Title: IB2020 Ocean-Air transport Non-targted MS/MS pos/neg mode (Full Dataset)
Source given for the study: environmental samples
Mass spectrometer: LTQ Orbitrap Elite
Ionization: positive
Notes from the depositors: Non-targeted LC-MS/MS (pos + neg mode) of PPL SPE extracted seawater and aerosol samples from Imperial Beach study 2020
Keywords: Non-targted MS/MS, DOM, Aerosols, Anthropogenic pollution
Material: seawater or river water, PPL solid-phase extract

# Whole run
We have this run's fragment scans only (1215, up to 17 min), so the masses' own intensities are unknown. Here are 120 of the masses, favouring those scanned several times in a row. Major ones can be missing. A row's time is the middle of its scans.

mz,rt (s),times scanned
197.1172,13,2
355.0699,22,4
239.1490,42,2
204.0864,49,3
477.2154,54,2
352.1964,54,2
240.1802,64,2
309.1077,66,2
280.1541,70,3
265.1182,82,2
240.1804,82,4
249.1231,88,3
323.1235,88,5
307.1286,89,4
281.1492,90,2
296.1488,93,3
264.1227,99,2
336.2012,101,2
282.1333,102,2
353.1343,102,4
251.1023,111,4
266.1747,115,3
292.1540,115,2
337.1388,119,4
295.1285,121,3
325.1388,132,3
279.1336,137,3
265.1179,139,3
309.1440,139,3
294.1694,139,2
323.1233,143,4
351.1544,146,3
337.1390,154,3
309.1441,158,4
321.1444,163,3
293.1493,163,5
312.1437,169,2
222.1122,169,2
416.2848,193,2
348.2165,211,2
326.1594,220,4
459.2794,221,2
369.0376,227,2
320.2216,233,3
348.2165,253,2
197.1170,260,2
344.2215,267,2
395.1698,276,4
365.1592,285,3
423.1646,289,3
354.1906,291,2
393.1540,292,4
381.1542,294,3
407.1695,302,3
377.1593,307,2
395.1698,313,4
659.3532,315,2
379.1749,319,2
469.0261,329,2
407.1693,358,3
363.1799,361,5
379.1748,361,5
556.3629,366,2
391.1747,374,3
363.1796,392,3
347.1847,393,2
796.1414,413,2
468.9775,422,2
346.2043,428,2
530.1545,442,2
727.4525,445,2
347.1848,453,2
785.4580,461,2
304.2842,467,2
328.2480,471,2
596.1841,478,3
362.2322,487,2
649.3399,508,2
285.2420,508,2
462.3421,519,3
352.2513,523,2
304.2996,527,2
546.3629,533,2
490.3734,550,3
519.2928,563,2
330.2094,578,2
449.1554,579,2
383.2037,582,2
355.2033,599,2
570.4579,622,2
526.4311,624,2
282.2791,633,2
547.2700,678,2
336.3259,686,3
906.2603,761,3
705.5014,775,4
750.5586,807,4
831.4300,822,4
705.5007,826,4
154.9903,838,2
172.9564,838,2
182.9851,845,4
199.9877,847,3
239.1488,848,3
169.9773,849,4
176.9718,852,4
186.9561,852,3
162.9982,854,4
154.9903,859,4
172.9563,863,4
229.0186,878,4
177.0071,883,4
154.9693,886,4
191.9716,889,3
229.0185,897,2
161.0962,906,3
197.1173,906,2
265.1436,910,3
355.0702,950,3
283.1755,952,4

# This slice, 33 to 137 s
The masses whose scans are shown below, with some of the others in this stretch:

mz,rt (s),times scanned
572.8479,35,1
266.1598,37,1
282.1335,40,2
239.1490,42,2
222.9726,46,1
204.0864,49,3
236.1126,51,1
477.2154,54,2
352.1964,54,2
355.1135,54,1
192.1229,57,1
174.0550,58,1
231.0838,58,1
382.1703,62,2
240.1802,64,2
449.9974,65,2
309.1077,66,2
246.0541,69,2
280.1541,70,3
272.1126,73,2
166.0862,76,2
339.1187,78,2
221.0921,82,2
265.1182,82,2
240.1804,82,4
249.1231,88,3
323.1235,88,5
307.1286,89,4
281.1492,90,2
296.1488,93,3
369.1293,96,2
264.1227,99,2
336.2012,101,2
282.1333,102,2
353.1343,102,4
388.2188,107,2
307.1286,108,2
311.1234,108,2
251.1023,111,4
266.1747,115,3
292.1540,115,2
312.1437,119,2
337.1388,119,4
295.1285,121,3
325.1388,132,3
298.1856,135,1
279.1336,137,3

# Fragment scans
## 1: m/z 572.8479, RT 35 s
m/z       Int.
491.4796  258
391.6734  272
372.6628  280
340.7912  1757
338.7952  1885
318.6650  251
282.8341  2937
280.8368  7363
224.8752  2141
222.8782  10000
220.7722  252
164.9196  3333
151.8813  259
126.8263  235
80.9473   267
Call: Reads as inorganic or metal-containing ion. (p = 0.80)

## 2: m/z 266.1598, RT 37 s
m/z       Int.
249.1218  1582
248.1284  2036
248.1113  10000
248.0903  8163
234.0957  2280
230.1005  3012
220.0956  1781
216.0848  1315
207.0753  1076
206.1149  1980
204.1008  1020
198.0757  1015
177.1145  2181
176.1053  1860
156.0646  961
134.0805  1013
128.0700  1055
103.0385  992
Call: Best ion formula, uncertain: C11H24NO6+. The call may need more than this one scan.

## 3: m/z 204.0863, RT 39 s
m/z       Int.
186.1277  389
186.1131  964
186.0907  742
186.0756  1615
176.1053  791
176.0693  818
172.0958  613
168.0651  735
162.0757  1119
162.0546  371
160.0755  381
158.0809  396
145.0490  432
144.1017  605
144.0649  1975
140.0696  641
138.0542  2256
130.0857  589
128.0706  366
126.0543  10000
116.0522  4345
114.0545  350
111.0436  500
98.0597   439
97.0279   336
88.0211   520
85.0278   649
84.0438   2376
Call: Tentatively N-acetylglucosamine, CC(=O)NC1C(O)OC(CO)C(O)C1O or a related isomer (C8H15NO6, [M+H-H2O]+). (p = 0.64).
Peak assignments: 84.0438 C4H6NO+; 85.0278 C4H5O2+; 98.0597 C5H8NO+; 111.0436 C6H7O2+ (loss of C2H7NO3); 126.0543 C6H8NO2+ (loss of C2H6O3); 130.0857 C6H12NO2+ (loss of C2H2O3); 138.0542 C7H8NO2+; 140.0696 C7H10NO2+ (loss of CH2O2 + H2O); 144.0649 C6H10NO3+ (loss of C2H4O2); 145.0490 C6H9O4+ (loss of C2H5NO); 162.0757 C6H12NO4+ (loss of C2H2O); 168.0651 C8H10NO3+ (loss of 2 H2O); 186.0756 C8H12NO4+ (loss of H2O)

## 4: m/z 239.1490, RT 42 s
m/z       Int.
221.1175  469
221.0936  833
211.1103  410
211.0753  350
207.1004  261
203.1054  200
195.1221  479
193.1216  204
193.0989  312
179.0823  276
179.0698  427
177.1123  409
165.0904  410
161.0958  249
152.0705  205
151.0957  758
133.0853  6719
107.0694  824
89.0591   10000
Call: Formula candidates: C10H23O6+ 0.75. If right, neutral C10H22O6, [M+H]+. Under C10H23O6+: assigned ions: 195.1221 C8H19O5+, 177.1123 C8H17O4+, 151.0957 C6H15O4+, 133.0853 C6H13O3+, 107.0694 C4H11O3+, 89.0591 C4H9O2+. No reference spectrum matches.

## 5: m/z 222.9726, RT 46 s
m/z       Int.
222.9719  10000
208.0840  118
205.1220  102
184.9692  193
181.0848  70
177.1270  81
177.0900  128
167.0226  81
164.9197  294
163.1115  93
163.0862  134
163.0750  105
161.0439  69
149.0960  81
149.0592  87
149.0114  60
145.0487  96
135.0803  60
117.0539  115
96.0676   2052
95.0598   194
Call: No confident formula. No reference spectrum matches.

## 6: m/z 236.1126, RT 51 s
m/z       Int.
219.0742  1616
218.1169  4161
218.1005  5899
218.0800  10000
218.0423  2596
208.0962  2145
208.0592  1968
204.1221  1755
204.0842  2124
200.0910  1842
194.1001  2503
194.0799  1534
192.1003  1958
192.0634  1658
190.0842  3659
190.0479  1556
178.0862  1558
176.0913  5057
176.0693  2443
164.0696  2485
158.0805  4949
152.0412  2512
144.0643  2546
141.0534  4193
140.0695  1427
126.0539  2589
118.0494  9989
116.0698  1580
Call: Ion formula C9H18NO6+; adduct and structure open. A better scan would help confirm this.

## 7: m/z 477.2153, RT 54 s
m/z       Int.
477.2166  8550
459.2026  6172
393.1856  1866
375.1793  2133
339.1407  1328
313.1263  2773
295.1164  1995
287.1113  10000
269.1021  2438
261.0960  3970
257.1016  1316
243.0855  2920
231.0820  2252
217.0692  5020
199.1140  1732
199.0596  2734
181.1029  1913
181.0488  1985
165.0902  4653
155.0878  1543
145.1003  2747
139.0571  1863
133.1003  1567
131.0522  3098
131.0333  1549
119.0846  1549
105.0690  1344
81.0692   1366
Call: Precursor loses H2O to 459.2026. By mass alone: 145.1003 C11H13+, 133.1003 C10H13+, 131.0333 C5H7O4+, 119.0846 C9H11+, 105.0690 C8H9+, 81.0692 C6H9+. Formula candidates: C22H37O9S+ 0.18. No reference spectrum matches.

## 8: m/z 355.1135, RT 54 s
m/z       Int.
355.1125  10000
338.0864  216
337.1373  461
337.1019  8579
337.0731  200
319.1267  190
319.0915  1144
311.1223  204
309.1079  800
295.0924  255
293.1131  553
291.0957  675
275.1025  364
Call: Likely formula C15H18N2O8 ([M+H]+, ion C15H19N2O8+). (p = 0.87).
Ranked candidates for C15H18N2O8 [M+H]+: O=C(O)CCCC(NC=CC1=CC(C(=O)O)=NC(C(=O)O)C1)C(=O)O (in silico) 0.08; Nc1c(CC(=O)O)c(N)c(CC(=O)O)c(CC(=O)O)c1CCC(=O)O 0.04; Nc1c(CCC(=O)O)c(CC(=O)O)c(N)c(CC(=O)O)c1CC(=O)O 0.03; none of these 0.85
Peak assignments: 291.0957 C14H15N2O5+ (loss of CH2O2 + H2O); 319.0915 C15H15N2O6+ (loss of 2 H2O); 337.1019 C15H17N2O7+ (loss of H2O); 355.1125 precursor

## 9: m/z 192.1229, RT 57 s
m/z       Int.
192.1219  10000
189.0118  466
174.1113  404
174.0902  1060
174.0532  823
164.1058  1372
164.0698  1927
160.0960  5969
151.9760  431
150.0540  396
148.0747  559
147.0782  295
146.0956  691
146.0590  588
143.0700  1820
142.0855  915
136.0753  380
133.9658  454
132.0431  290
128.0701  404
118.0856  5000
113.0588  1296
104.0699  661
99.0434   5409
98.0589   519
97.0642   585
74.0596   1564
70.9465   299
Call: Likely formula C8H17NO4 ([M+H]+, ion C8H18NO4+). (p = 0.82).
Peak assignments: 74.0596 C3H8NO+; 97.0642 C6H9O+; 98.0589 C5H8NO+; 99.0434 C5H7O2+; 104.0699 C4H10NO2+ (loss of C4H8O2); 113.0588 C6H9O2+; 118.0856 C5H12NO2+ (loss of C3H6O2); 128.0701 C6H10NO2+; 142.0855 C7H12NO2+; 143.0700 C7H11O3+; 160.0960 C7H14NO3+ (loss of CH4O); 174.1113 C8H16NO3+ (loss of H2O); 192.1219 precursor

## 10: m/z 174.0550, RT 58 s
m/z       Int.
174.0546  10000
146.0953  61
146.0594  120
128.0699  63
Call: Likely formula C10H7NO2 ([M+H]+, ion C10H8NO2+).

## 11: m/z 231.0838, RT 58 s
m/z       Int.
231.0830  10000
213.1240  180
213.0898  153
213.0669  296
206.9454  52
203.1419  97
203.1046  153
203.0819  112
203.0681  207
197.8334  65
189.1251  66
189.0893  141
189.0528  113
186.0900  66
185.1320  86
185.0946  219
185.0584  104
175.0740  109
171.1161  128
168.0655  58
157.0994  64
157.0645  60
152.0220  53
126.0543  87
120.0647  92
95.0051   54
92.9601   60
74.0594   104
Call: Best ion formula, uncertain: C8H16NaO6+. This ion alone may not settle the call.

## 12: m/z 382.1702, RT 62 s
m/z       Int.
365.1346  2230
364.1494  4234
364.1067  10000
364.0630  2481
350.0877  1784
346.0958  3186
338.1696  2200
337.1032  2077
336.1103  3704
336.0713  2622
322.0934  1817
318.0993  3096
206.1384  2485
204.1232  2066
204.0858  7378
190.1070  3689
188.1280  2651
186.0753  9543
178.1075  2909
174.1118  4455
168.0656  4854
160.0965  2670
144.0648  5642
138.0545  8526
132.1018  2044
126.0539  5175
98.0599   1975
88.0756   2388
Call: Likely formula C15H27NO10 ([M+H]+, ion C15H28NO10+). (p = 0.77).
Ranked candidates for C15H27NO10 [M+H]+: alpha-Fucp-(1->3)-GlcpNAcOMe, COC1OC(CO)C(O)C(OC2OC(C)C(O)C(O)C2O)C1NC(C)=O 0.10; COC1OC(CO)C(OC2OC(C)C(O)C(O)C2O)C(O)C1NC(C)=O 0.04; none of these 0.86
Peak assignments: 88.0756 C4H10NO+; 98.0599 C5H8NO+; 126.0539 C6H8NO2+; 132.1018 C6H14NO2+; 138.0545 C7H8NO2+; 144.0648 C6H10NO3+; 160.0965 C7H14NO3+; 168.0656 C8H10NO3+; 174.1118 C8H16NO3+; 178.1075 C7H16NO4+; 186.0753 C8H12NO4+; 188.1280 C9H18NO3+; 190.1070 C8H16NO4+; 204.0858 C8H14NO5+; 206.1384 C9H20NO4+

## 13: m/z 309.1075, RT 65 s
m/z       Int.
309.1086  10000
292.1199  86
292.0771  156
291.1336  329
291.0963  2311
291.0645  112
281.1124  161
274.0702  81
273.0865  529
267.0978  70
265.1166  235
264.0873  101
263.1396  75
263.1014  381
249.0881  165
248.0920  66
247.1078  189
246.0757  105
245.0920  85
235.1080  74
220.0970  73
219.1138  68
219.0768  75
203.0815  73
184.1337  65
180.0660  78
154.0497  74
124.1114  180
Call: Precursor loses H2O to 291.0963, 2 H2O to 273.0865, CO2 to 265.1166, CH2O2 to 263.1014. Formula candidates: C14H17N2O6+ 0.98. If right, neutral C14H16N2O6, [M+H]+. Under C14H17N2O6+: fragments: 291.0963 C14H15N2O5+, 281.1124 C13H17N2O5+, 273.0865 C14H13N2O4+, 265.1166 C13H17N2O4+, 263.1014 C13H15N2O4+, 246.0757 C13H12NO4+, 124.1114 C8H14N+. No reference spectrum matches.

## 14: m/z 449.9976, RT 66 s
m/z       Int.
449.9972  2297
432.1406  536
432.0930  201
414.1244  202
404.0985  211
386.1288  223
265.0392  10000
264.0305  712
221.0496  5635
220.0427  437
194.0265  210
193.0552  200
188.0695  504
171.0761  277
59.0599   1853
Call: By mass alone: 59.0599 C2H7N2+. Formula candidates: C18H13ClN3O5S2+ 0.12. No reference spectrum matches.

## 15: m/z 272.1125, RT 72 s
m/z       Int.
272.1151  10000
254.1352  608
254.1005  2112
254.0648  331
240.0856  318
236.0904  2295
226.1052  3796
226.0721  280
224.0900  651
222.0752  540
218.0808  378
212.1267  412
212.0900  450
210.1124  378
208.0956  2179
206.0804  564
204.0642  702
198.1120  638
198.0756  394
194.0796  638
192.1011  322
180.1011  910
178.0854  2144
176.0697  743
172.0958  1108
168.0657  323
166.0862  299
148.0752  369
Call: Precursor loses H2O to 254.1005, 2 H2O to 236.0904, CH2O2 to 226.1052, CH2O2 + H2O to 208.0956. By mass alone: 172.0958 C8H14NO3+. No confident formula. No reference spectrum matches.

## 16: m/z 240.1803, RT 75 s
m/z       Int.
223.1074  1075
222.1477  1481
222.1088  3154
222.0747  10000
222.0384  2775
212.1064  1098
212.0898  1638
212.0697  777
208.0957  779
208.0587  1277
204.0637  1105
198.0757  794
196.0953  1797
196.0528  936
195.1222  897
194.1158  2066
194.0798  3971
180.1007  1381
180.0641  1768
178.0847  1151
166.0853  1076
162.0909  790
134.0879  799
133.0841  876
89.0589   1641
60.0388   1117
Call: Ion formula C10H26NO5+; adduct and structure open. A better scan would help confirm this.

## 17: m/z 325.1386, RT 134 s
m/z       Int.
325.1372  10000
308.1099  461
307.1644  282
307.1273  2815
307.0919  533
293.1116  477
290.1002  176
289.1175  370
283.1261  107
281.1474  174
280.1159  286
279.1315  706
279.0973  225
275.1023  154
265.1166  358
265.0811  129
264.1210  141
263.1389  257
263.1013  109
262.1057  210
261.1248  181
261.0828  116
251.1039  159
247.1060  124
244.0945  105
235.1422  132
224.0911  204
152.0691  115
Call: Likely formula C15H20N2O6 ([M+H]+, ion C15H21N2O6+). (p = 0.80).
Peak assignments: 152.0691 C8H10NO2+; 224.0911 C11H14NO4+; 235.1422 C13H19N2O2+ (loss of C2H2O4); 247.1060 C13H15N2O3+ (loss of C2H6O3); 262.1057 C14H16NO4+ (loss of CH5NO2); 264.1210 C14H18NO4+ (loss of CH3NO2); 265.0811 C12H13N2O5+ (loss of C3H8O); 265.1166 C13H17N2O4+ (loss of C2H4O2); 275.1023 C14H15N2O4+; 280.1159 C14H18NO5+ (loss of CH3NO); 281.1474 C14H21N2O4+ (loss of CO2); 289.1175 C15H17N2O4+ (loss of 2 H2O); 290.1002 C15H16NO5+ (loss of H2O + NH3); 293.1116 C14H17N2O5+ (loss of CH4O); 307.1273 C15H19N2O5+ (loss of H2O); 325.1372 precursor

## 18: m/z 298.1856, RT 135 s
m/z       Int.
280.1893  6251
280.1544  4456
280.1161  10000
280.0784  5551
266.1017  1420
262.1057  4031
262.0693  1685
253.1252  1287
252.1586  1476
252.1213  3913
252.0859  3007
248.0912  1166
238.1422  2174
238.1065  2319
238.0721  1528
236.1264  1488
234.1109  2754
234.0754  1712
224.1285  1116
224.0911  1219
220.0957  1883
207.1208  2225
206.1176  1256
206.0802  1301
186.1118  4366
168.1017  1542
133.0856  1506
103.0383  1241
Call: Ion formula C12H28NO7+; adduct and structure open. A better scan would help confirm this.

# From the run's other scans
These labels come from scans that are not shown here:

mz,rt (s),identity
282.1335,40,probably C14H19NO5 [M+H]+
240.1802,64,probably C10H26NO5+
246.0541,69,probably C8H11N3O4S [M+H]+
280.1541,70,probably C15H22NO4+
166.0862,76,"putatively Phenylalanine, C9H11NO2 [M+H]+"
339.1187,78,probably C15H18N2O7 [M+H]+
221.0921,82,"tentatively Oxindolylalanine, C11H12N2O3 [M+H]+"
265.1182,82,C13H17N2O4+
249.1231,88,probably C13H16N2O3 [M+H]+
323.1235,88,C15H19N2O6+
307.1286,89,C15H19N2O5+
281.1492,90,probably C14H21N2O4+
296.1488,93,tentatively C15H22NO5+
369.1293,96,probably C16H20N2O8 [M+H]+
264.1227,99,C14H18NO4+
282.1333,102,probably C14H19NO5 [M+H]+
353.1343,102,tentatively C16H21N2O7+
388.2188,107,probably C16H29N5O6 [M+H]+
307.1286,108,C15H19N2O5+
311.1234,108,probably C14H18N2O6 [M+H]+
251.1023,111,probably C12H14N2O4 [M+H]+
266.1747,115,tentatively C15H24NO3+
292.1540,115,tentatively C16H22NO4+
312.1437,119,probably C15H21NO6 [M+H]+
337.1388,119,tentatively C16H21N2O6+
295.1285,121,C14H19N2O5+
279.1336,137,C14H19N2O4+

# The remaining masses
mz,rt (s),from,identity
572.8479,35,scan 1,probably an inorganic or metal-containing ion
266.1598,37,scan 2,tentatively C11H24NO6+
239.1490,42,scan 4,unknown
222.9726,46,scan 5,unknown
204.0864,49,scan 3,"tentatively N-acetylglucosamine or an isomer, C8H15NO6 [M+H-H2O]+"
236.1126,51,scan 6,probably C9H18NO6+
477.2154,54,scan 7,unknown
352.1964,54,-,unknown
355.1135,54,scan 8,probably C15H18N2O8 [M+H]+
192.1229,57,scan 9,probably C8H17NO4 [M+H]+
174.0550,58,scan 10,probably C10H7NO2 [M+H]+
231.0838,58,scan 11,tentatively C8H16NaO6+
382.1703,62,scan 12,probably C15H27NO10 [M+H]+
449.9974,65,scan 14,unknown
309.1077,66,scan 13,unknown
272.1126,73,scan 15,unknown
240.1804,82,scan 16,probably C10H26NO5+
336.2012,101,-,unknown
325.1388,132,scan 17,probably C15H20N2O6 [M+H]+
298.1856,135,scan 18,probably C12H28NO7+